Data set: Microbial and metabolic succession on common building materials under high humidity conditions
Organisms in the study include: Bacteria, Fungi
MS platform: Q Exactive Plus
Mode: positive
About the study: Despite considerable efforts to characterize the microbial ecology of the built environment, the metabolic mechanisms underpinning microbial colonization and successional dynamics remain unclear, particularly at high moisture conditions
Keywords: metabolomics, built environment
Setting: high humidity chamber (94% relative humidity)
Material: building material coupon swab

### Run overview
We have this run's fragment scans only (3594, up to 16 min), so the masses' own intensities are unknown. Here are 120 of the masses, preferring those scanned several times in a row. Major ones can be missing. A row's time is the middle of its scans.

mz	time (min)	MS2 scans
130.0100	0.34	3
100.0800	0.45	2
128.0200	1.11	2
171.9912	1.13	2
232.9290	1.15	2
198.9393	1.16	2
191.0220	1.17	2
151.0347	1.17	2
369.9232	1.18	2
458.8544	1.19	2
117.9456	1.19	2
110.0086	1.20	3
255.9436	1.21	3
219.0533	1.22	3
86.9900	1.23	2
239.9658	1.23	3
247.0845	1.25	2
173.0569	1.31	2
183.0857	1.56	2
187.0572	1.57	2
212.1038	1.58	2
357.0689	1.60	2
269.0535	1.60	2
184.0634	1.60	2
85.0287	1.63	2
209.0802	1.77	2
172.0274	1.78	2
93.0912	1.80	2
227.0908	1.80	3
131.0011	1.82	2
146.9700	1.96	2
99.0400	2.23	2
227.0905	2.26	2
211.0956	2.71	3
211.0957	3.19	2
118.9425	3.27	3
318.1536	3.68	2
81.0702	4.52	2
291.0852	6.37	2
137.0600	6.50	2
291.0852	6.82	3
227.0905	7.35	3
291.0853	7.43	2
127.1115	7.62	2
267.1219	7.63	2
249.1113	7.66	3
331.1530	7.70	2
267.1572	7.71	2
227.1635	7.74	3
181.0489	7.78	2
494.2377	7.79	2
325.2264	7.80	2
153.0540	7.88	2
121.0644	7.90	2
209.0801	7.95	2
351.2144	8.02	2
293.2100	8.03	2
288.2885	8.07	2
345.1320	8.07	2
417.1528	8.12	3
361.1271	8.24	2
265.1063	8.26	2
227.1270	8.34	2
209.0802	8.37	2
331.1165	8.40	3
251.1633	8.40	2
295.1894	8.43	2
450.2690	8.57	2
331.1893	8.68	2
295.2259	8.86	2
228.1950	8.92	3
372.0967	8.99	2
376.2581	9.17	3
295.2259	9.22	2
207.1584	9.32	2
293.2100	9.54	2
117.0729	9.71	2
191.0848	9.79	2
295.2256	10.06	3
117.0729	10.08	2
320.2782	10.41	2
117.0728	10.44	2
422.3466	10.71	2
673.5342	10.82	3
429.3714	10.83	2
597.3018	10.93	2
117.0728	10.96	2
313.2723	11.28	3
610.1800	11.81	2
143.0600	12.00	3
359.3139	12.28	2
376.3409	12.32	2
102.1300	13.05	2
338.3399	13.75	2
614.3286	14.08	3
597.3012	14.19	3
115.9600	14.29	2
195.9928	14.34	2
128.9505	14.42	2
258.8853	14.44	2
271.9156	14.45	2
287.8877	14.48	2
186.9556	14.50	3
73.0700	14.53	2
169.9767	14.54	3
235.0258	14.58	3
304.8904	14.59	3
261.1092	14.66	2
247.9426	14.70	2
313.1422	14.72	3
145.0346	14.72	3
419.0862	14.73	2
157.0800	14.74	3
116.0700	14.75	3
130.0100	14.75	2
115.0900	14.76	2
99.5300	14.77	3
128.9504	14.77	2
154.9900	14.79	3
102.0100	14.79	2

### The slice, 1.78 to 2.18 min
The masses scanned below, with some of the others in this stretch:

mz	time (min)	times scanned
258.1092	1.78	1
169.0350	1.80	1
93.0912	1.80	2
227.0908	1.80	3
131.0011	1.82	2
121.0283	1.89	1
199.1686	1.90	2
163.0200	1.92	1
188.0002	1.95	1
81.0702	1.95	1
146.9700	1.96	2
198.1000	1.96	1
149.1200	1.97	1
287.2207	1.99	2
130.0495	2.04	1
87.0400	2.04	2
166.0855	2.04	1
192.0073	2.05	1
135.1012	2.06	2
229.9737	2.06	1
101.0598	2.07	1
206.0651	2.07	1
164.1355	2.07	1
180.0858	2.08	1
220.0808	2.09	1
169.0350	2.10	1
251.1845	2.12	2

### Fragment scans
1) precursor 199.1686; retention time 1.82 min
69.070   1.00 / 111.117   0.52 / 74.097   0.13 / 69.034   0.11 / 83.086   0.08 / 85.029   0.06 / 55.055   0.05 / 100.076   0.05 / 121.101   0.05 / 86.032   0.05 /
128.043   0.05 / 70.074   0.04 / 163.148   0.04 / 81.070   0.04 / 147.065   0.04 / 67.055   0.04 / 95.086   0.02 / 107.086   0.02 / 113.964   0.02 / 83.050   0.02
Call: The ion is C12H23O2+.
Fragment ions:
- 55.055 C4H7+
- 69.034 C4H5O+
- 69.070 C5H9+
- 81.070 C6H9+
- 83.086 C6H11+
- 85.029 C4H5O2+
- 111.117 C8H15+
- 121.101 C9H13+
- 163.148 C12H19+

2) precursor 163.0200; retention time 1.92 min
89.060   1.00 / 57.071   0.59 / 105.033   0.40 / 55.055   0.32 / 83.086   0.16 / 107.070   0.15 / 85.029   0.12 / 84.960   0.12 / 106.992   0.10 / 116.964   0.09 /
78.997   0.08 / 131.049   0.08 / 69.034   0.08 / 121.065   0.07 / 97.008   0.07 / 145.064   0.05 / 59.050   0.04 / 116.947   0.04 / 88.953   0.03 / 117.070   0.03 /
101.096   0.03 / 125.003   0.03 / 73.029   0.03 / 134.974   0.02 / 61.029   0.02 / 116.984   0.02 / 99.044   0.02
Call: No confident match or formula.

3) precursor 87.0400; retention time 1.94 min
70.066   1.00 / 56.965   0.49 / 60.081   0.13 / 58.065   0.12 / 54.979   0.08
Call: Unknown.

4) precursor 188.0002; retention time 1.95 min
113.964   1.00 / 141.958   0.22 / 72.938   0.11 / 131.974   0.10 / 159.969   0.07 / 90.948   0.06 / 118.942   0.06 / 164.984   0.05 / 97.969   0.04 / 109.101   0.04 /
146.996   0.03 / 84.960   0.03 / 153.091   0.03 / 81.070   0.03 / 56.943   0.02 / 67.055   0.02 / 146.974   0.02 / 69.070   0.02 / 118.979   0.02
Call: Reads as inorganic or metal-containing ion.

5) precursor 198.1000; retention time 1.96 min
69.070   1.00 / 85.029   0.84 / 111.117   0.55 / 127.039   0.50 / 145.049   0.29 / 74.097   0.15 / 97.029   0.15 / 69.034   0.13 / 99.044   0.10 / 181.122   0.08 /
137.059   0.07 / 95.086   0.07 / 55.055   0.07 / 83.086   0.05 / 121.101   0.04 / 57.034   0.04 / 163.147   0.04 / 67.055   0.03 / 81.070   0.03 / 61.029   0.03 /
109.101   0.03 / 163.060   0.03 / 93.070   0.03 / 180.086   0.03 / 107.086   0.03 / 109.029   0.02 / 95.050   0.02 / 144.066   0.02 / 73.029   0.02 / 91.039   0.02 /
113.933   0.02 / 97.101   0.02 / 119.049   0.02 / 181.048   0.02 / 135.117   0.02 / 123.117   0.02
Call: Low-mass fragments fit 95.086 C7H11+, 74.097 C4H12N+, 69.070 C5H9+, 55.055 C4H7+.

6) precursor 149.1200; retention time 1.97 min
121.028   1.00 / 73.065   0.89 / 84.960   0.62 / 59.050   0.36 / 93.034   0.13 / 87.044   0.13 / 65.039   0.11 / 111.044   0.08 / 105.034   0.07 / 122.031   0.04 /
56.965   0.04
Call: Unassigned.

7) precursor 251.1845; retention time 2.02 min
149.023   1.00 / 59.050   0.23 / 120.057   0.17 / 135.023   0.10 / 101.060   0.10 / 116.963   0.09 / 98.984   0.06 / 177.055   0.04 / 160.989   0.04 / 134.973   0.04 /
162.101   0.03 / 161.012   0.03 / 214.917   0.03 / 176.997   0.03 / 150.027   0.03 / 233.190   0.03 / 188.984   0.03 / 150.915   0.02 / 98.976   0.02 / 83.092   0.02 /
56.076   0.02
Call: Low-mass fragments fit 59.050 C3H7O+.

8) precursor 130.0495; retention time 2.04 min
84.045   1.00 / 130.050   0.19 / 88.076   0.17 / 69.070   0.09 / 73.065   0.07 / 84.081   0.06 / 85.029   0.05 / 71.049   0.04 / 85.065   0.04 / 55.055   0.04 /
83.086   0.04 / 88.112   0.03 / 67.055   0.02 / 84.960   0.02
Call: The ion is C5H8NO3+.
Fragment ions:
- 71.049 C4H7O+
- 84.045 C4H6NO+
- 85.029 C4H5O2+
- 130.050 C5H8NO3+ (precursor)

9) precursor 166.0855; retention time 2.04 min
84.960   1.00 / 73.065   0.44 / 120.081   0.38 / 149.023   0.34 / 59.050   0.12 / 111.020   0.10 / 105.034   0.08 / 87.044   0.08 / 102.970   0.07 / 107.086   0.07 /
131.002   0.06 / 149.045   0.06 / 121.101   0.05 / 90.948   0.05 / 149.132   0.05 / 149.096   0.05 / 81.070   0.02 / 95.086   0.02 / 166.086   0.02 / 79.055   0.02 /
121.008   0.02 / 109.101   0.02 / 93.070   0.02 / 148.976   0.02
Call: Likely Phenylalanine, NC(Cc1ccccc1)C(=O)O (C9H11NO2, [M+H]+). Some main peaks are unassigned, so the spectrum may be mixed.

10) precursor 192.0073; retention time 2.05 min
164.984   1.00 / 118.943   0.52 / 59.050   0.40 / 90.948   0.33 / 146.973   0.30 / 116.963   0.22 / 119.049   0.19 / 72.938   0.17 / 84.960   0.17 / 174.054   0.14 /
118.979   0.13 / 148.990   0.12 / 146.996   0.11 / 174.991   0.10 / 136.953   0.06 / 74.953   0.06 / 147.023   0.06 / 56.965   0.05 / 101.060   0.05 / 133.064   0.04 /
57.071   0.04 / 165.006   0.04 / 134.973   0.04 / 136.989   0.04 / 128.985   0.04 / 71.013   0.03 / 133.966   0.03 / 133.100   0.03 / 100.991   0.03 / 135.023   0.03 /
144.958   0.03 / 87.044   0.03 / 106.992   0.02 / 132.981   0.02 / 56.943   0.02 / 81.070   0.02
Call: Reads as inorganic or metal-containing ion.

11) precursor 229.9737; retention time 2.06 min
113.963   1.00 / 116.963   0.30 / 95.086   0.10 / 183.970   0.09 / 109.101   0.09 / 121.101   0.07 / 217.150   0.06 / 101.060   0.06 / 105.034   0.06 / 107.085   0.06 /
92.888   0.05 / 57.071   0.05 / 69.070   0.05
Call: Reads as inorganic or metal-containing ion.

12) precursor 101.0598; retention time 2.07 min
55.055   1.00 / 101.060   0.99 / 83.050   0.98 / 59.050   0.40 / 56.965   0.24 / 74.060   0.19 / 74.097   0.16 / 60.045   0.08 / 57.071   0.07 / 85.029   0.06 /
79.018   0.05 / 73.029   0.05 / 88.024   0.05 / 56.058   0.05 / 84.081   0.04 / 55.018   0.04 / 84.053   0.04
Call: Ion C5H9O2+, likely [M+H]+ of C5H8O2; structure open.
Possible structures for C5H8O2 [M+H]+ (probability):
- Acetylacetone, CC(=O)CC(C)=O: 0.19
- 4-Oxopentanal, CC(=O)CCC=O: 0.10
- Glutaraldehyde, O=CCCCC=O: 0.09
- not listed: 0.62
Fragment ions:
- 55.055 C4H7+
- 57.071 C4H9+
- 59.050 C3H7O+
- 73.029 C3H5O2+
- 83.050 C5H7O+
- 85.029 C4H5O2+
- 101.060 C5H9O2+ (precursor)

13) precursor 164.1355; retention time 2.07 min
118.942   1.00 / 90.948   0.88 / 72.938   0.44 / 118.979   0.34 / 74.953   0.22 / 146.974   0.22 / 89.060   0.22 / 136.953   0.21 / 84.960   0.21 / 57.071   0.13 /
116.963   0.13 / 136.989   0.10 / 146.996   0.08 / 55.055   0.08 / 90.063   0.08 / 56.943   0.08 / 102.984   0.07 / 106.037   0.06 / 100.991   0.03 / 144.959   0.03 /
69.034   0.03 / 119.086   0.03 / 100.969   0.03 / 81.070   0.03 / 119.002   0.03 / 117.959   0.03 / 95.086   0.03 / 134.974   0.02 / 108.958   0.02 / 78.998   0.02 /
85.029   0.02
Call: Unknown.

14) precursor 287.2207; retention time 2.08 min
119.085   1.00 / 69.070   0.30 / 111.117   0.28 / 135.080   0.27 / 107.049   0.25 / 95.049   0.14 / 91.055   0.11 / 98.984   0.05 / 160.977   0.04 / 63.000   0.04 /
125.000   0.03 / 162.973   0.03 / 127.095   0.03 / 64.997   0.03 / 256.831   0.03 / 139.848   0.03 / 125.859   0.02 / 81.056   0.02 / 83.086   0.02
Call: Likely 2,2,4-Trimethyl-1,3-pentadienol diisobutyrate, CC(C)C(=O)OCC(C)(C)C(OC(=O)C(C)C)C(C)C (C16H30O4, [M+H]+).
Possible structures for C16H30O4 [M+H]+ (probability):
- 2,2,4-Trimethyl-1,3-pentadienol diisobutyrate, CC(C)C(=O)OCC(C)(C)C(OC(=O)C(C)C)C(C)C: 0.81
- not listed: 0.19
Fragment ions:
- 69.070 C5H9+
- 91.055 C7H7+
- 95.049 C6H7O+
- 107.049 C7H7O+
- 111.117 C8H15+
- 119.085 C9H11+
- 135.080 C9H11O+

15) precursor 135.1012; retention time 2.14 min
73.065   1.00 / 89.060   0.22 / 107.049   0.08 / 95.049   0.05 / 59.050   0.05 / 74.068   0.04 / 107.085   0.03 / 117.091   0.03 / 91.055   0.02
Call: The ion is C6H15O3+.
Fragment ions:
- 59.050 C3H7O+
- 73.065 C4H9O+
- 89.060 C4H9O2+

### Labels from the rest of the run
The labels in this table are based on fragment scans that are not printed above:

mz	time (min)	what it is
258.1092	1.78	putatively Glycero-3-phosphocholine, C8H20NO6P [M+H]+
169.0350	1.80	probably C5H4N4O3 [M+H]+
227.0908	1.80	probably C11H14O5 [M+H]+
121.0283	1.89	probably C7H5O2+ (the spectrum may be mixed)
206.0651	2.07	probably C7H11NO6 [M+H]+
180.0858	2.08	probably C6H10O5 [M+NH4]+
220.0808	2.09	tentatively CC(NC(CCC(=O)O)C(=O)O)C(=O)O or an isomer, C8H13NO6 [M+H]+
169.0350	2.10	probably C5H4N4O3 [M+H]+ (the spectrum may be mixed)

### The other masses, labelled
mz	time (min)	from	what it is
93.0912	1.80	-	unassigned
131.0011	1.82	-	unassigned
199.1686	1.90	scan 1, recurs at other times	C12H23O2+ (perhaps background, or a peak's tail)
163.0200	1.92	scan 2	unassigned
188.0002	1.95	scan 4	probably an inorganic or metal-containing ion
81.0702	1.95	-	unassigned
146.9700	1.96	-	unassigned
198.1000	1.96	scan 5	unassigned
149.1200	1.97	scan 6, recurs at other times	unassigned (perhaps background, or a peak's tail)
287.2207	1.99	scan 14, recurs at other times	likely 2,2,4-Trimethyl-1,3-pentadienol diisobutyrate, C16H30O4 [M+H]+, usually a lab contaminant (perhaps background, or a peak's tail)
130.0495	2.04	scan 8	C5H8NO3+
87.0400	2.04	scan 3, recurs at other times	unassigned (perhaps background, or a peak's tail)
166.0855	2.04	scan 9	likely Phenylalanine, C9H11NO2 [M+H]+ (the spectrum may be mixed)
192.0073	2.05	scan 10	probably an inorganic or metal-containing ion
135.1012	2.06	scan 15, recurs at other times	C6H15O3+ (perhaps background, or a peak's tail)
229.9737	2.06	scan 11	probably an inorganic or metal-containing ion
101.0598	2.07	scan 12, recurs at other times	probably C5H8O2 [M+H]+ (perhaps background, or a peak's tail)
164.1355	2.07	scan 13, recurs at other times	unassigned (perhaps background, or a peak's tail)
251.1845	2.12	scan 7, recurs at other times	unassigned (perhaps background, or a peak's tail)